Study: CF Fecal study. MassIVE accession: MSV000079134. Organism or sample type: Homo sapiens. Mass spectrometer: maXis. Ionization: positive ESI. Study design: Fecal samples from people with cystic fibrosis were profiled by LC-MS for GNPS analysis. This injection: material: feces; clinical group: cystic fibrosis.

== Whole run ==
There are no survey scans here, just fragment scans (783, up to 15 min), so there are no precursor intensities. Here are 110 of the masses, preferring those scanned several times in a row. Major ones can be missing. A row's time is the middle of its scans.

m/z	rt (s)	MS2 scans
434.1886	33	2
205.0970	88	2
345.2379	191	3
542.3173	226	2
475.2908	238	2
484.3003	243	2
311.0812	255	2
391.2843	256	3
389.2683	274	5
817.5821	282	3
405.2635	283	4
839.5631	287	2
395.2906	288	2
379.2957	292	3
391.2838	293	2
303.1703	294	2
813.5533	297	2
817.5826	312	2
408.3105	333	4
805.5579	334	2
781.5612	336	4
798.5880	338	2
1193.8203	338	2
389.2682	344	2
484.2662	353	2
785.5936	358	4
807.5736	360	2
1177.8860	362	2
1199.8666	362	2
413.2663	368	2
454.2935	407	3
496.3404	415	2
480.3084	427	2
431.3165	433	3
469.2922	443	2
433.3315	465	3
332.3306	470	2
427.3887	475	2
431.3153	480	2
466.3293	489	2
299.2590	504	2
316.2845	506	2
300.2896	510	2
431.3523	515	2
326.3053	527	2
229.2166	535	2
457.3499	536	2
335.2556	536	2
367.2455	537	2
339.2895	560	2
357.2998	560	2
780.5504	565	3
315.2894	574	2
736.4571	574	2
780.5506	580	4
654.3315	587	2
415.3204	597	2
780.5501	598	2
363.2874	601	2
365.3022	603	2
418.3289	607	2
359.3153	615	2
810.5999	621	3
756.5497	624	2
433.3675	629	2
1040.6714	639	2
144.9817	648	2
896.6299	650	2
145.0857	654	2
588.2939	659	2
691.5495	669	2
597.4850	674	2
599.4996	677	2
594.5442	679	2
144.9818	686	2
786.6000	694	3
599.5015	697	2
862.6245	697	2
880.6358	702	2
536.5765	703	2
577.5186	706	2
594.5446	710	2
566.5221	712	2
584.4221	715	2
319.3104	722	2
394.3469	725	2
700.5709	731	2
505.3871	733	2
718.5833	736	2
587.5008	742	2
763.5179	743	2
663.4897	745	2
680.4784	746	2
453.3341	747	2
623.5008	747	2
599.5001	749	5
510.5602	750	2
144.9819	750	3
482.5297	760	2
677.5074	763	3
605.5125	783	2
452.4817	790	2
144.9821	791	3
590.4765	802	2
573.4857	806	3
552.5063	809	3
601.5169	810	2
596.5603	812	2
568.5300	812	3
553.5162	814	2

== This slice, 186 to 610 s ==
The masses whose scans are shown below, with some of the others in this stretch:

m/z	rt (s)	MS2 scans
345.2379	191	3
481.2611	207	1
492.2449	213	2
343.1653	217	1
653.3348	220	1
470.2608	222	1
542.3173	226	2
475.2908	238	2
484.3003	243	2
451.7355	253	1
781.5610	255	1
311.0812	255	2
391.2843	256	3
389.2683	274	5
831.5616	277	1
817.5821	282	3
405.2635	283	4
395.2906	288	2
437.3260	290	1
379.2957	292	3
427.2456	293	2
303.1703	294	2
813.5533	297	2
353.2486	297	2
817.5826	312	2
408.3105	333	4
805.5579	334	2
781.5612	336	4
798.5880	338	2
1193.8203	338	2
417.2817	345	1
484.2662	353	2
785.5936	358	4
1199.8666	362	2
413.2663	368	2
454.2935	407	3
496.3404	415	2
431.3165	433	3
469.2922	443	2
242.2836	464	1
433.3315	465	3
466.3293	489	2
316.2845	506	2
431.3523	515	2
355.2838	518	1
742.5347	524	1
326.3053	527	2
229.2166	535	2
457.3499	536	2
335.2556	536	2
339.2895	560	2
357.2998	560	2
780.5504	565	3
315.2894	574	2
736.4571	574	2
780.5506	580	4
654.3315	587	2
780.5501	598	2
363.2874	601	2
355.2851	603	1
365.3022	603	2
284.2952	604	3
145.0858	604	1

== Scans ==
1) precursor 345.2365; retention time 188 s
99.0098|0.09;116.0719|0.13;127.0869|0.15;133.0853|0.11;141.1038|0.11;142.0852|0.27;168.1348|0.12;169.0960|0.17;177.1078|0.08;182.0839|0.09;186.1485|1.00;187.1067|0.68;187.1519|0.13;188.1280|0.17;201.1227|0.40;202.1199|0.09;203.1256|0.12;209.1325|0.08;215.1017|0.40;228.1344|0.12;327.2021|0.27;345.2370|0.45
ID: C17H33N2O5+; most likely C17H32N2O5 as [M+H]+. No structure assigned. A better scan would help confirm this. Estimated probability 0.76.
Peak formulas, by exact mass: 345.2370: C17H33N2O5+ (precursor); 327.2021: C17H29NO5+•; 215.1017: C9H15N2O4+; 201.1227: C9H17N2O3+; 188.1280: C9H18NO3+; 187.1067: C8H15N2O3+; 186.1485: C10H20NO2+; 169.0960: C8H13N2O2+; 142.0852: C7H12NO2+; 127.0869: C6H11N2O+

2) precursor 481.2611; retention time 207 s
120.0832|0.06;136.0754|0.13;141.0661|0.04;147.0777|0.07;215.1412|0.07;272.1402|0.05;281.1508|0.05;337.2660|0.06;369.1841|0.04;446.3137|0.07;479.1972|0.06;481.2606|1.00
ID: Ion formula C20H42NaO11+; adduct and structure open. This ion alone may not settle the call.

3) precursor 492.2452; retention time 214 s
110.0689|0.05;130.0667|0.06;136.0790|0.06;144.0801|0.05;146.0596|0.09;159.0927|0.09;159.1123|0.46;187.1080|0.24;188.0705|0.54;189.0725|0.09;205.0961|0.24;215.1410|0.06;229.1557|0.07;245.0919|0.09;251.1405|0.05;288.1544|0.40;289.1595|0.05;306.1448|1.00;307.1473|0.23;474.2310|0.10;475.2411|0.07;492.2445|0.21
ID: C23H34N5O7+; most likely C23H33N5O7 as [M+H]+. No structure assigned. Estimated probability 0.98.
Peak formulas, by exact mass: 492.2445: C23H34N5O7+ (precursor); 306.1448: C15H20N3O4+; 288.1544: C12H22N3O5+; 245.0919: C13H13N2O3+; 205.0961: C11H13N2O2+; 188.0705: C11H10NO2+; 187.1080: C8H15N2O3+; 159.1123: C7H15N2O2+; 146.0596: C9H8NO+; 144.0801: C10H10N+
Structure candidates for C23H33N5O7 [M+H]+, most likely first: CC(C)C(NC(=O)C(N)CO)C(=O)NC(C(=O)NC(Cc1c[nH]c2ccccc12)C(=O)O)C(C)O (in silico), p=0.18; other, p=0.82

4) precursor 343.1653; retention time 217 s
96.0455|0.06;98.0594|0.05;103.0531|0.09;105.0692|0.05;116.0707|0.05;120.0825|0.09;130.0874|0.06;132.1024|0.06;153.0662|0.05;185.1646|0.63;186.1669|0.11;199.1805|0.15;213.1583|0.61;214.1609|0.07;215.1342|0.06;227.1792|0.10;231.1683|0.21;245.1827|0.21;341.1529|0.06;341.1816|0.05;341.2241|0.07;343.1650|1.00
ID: Best ion formula, uncertain: C19H23N2O4+.

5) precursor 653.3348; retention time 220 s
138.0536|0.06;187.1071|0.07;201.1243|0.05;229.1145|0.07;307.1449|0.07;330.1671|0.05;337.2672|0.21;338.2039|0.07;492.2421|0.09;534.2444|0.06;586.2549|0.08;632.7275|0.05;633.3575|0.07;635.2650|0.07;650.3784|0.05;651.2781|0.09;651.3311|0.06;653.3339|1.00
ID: Best ion formula, uncertain: C28H54NaO15+. This ion alone may not settle the call.

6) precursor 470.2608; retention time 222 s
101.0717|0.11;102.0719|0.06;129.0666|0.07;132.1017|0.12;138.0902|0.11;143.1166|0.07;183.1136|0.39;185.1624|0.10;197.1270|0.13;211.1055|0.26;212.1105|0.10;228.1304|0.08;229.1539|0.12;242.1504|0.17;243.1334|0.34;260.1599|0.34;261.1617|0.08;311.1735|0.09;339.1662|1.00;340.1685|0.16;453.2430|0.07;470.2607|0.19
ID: C21H36N5O7+; most likely C21H35N5O7 as [M+H]+. No structure assigned. Estimated probability 0.95.
Peak formulas, by exact mass: 470.2607: C21H36N5O7+ (precursor); 339.1662: C15H23N4O5+; 311.1735: C19H23N2O2+; 260.1599: C11H22N3O4+; 243.1334: C11H19N2O4+; 229.1539: C11H21N2O3+; 228.1304: C5H18N5O5+; 138.0902: C8H12NO+; 132.1017: C6H14NO2+; 101.0717: C4H9N2O+
Structure candidates for C21H35N5O7 [M+H]+, most likely first: CC(C)CC(NC(=O)C(CCC(N)=O)NC(=O)C(NC(=O)C1CCC(=O)N1)C(C)C)C(=O)O (in silico), p=0.12; CCC(C)C(NC(=O)C(CCC(N)=O)NC(=O)C(NC(=O)C1CCC(=O)N1)C(C)C)C(=O)O (in silico), p=0.07; other, p=0.81

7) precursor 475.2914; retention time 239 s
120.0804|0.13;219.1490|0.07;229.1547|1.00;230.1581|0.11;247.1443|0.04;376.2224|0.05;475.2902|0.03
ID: C25H39N4O5+; most likely C25H38N4O5 as [M+H]+. No structure assigned. Estimated probability 1.00.
Peak formulas, by exact mass: 475.2902: C25H39N4O5+ (precursor); 376.2224: C20H30N3O4+ (C5H9NO lost); 229.1547: C11H21N2O3+; 219.1490: C13H19N2O+; 120.0804: C8H10N+
Structure candidates for C25H38N4O5 [M+H]+, most likely first: CCC(C)C(NC(=O)C1CCCN1C(=O)C(Cc1ccccc1)NC(=O)C(N)C(C)C)C(=O)O (in silico), p=0.12; CC(C)CC(NC(=O)C1CCCN1C(=O)C(Cc1ccccc1)NC(=O)C(N)C(C)C)C(=O)O (in silico), p=0.05; other, p=0.83

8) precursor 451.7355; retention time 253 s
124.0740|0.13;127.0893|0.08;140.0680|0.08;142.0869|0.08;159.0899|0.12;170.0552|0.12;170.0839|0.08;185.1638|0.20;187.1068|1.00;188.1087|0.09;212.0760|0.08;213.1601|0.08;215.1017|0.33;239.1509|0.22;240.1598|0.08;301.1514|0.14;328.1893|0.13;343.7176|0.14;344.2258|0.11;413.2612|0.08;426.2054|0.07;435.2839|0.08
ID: Fragments with one fitting formula: 170.0552 C6H8N3O3+. No confident formula. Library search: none.

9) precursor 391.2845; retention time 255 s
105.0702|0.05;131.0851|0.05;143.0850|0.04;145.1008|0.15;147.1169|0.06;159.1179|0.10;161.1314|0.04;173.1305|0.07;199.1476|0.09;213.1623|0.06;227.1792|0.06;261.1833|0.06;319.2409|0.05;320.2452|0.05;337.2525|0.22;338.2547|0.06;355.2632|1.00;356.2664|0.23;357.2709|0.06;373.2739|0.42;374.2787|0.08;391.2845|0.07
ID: Ion formula C24H39O4+; adduct and structure open. Estimated probability 1.00. Likely class: Steroids and steroid derivatives.
Peak formulas, by exact mass: 391.2845: C24H39O4+ (precursor); 373.2739: C24H37O3+ (H2O lost); 355.2632: C24H35O2+ (2 H2O lost); 337.2525: C24H33O+ (3 H2O lost); 319.2409: C24H31+; 261.1833: C17H25O2+; 227.1792: C17H23+; 213.1623: C16H21+; 199.1476: C15H19+; 161.1314: C12H17+; 147.1169: C11H15+; 145.1008: C11H13+; 143.0850: C11H11+; 131.0851: C10H11+; 105.0702: C8H9+

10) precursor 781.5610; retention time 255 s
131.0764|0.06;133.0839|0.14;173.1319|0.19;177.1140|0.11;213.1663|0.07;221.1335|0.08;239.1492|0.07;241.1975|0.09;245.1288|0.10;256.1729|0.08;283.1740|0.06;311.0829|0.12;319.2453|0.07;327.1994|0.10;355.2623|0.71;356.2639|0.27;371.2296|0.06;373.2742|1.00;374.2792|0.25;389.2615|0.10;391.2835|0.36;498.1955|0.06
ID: Ion formula C48H77O8+; adduct and structure open. Estimated probability 0.99.
Peak formulas, by exact mass: 391.2835: C24H39O4+; 373.2742: C24H37O3+; 355.2623: C24H35O2+; 327.1994: C14H31O8+; 283.1740: C12H27O7+; 239.1492: C10H23O6+; 173.1319: C13H17+

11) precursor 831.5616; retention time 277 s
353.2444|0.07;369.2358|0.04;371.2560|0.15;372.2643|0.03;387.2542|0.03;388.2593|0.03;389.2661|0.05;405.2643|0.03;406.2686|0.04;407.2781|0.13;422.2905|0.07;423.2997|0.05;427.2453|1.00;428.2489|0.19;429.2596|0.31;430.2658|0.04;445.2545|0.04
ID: Best ion formula, uncertain: C48H79O11+. This ion alone may not settle the call. Estimated probability 0.79.
Peak formulas, by exact mass: 427.2453: C26H35O5+; 407.2781: C24H39O5+; 389.2661: C24H37O4+; 371.2560: C24H35O3+

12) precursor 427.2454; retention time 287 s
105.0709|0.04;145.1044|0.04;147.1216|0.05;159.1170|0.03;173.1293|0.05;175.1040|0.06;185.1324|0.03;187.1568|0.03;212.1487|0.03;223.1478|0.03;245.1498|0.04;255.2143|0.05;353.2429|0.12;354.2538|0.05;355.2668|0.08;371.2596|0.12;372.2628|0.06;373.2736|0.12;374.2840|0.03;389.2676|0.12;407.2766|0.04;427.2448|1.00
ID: Best ion formula, uncertain: C24H36NaO5+.

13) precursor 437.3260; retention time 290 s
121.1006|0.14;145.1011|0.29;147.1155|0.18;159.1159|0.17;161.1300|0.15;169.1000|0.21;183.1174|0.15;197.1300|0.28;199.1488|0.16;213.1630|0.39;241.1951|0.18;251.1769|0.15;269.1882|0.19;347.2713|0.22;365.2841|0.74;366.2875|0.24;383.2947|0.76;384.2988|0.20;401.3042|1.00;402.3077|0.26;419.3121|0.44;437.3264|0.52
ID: Best ion formula, uncertain: C26H45O5+. This ion alone may not settle the call. Estimated probability 0.81.
Peak formulas, by exact mass: 437.3264: C26H45O5+ (precursor); 401.3042: C26H41O3+ (2 H2O lost); 383.2947: C26H39O2+ (3 H2O lost); 365.2841: C26H37O+; 347.2713: C26H35+; 213.1630: C16H21+; 169.1000: C13H13+; 159.1159: C12H15+; 147.1155: C11H15+; 145.1011: C11H13+; 121.1006: C9H13+

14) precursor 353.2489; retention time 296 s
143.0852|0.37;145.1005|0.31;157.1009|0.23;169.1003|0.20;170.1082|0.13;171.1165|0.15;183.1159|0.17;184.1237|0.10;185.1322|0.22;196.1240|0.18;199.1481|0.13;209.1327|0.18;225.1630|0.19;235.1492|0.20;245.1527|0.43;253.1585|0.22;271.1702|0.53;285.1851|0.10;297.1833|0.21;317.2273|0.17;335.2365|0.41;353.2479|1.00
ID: Ion formula C24H33O2+; adduct and structure open. Possibly formed in the source. Estimated probability 1.00.
Peak formulas, by exact mass: 353.2479: C24H33O2+ (precursor); 335.2365: C24H31O+ (H2O lost); 297.1833: C20H25O2+ (C4H8 lost); 285.1851: C19H25O2+ (C5H8 lost); 253.1585: C18H21O+; 245.1527: C16H21O2+; 225.1630: C17H21+; 209.1327: C16H17+; 199.1481: C15H19+; 196.1240: C15H16+•; 185.1322: C14H17+; 184.1237: C14H16+•; 183.1159: C14H15+; 171.1165: C13H15+; 170.1082: C13H14+•; 169.1003: C13H13+; 157.1009: C12H13+; 145.1005: C11H13+; 143.0852: C11H11+

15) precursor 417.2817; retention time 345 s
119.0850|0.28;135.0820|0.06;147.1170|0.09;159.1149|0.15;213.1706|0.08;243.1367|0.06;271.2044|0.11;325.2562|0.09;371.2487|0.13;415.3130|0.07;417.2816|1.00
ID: Fragments with one fitting formula: 147.1170 C11H15+, 119.0850 C9H11+. No confident formula. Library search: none.

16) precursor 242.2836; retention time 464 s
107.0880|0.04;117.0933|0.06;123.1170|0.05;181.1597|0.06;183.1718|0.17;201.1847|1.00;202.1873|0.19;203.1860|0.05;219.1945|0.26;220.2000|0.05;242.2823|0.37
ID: Best ion formula, uncertain: C16H36N+. A better scan would help confirm this. Much of the strong signal is not assigned to this ion.

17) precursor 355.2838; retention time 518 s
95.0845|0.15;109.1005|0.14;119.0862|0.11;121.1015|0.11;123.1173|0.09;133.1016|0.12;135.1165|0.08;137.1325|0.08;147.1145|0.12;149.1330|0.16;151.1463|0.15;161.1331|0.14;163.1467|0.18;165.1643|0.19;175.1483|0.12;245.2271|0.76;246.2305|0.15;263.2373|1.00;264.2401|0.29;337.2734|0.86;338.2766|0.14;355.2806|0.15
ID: Ion formula C21H39O4+; adduct and structure open. A better scan would help confirm this. Estimated probability 0.98.
Peak formulas, by exact mass: 355.2806: C21H39O4+ (precursor); 337.2734: C21H37O3+ (H2O lost); 263.2373: C18H31O+ (C3H8O3 lost); 175.1483: C13H19+; 165.1643: C12H21+; 161.1331: C12H17+; 149.1330: C11H17+; 137.1325: C10H17+; 135.1165: C10H15+; 133.1016: C10H13+; 123.1173: C9H15+; 121.1015: C9H13+; 119.0862: C9H11+; 109.1005: C8H13+; 95.0845: C7H11+

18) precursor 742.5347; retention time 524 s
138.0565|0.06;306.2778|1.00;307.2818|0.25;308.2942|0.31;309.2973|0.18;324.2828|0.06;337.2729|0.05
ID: Best ion formula, uncertain: C41H77NO8P+. Estimated probability 0.68.
Peak formulas, by exact mass: 337.2729: C21H37O3+; 308.2942: C20H38NO+; 306.2778: C20H36NO+

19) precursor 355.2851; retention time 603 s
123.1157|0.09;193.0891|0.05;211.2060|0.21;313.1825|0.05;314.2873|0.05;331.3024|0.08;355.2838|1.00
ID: Best ion formula, uncertain: C21H39O4+. A better scan would help confirm this. Estimated probability 0.75.
Peak formulas, by exact mass: 355.2838: C21H39O4+ (precursor); 211.2060: C14H27O+; 123.1157: C9H15+

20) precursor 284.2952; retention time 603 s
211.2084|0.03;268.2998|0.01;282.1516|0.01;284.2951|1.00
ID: Ion formula C18H38NO+; adduct and structure open.

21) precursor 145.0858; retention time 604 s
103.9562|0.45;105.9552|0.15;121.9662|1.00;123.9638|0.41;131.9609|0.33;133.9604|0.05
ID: Best ion formula, uncertain: C7H13O3+. Much of the strong signal is not assigned to this ion.

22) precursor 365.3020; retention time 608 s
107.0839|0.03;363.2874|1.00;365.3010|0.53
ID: Best ion formula, uncertain: C21H42NaO3+. A better scan would help confirm this.

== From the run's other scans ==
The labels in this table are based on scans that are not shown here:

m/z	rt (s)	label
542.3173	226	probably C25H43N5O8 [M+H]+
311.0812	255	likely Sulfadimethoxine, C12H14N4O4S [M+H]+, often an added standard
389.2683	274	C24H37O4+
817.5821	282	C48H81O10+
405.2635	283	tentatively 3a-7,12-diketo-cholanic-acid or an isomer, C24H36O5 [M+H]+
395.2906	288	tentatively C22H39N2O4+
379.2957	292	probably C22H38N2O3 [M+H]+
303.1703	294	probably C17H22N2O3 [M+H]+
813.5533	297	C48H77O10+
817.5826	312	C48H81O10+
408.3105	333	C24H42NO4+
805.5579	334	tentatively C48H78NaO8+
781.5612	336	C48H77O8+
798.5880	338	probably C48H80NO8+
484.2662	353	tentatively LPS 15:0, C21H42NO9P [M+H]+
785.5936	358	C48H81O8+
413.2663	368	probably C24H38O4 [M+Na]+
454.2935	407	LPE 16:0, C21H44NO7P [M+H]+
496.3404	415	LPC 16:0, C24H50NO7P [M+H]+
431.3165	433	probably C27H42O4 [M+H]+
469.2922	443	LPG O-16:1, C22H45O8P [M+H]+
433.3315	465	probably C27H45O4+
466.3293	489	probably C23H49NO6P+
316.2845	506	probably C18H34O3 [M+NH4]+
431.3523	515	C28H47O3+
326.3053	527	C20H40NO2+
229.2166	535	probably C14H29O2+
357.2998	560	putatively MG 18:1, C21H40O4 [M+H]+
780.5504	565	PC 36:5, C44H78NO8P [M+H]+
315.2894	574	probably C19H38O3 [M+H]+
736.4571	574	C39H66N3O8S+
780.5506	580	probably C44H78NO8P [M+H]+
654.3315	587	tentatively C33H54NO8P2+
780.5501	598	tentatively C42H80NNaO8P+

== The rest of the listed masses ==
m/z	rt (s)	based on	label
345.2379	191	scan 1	probably C17H32N2O5 [M+H]+
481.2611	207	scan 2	probably C20H42NaO11+
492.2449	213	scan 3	probably C23H33N5O7 [M+H]+
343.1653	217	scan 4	tentatively C19H23N2O4+
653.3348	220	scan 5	tentatively C28H54NaO15+
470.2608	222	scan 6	probably C21H35N5O7 [M+H]+
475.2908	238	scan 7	probably C25H38N4O5 [M+H]+
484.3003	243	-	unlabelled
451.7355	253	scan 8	unlabelled
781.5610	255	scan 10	C48H77O8+
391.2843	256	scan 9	C24H39O4+
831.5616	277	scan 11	tentatively C48H79O11+
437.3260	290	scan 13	tentatively C26H45O5+
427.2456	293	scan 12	tentatively C24H36NaO5+
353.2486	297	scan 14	C24H33O2+
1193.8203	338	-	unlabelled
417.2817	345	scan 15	unlabelled
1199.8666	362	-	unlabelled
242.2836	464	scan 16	tentatively C16H36N+ (the spectrum may be mixed)
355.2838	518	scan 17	probably C21H39O4+
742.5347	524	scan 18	tentatively C41H77NO8P+
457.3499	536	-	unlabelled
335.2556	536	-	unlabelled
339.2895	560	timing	probably [M+H-H2O]+ of the molecule that gives 357.2998 (putatively MG 18:1)
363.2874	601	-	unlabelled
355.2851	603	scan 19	tentatively C21H39O4+
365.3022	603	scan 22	tentatively C21H42NaO3+
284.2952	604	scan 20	probably C18H38NO+
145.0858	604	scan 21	tentatively C7H13O3+ (the spectrum may be mixed)

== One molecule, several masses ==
- At 560 s, 2 masses probably come from one molecule, putatively MG 18:1 (C21H40O4): 357.2998 [M+H]+ and 339.2895 [M+H-H2O]+.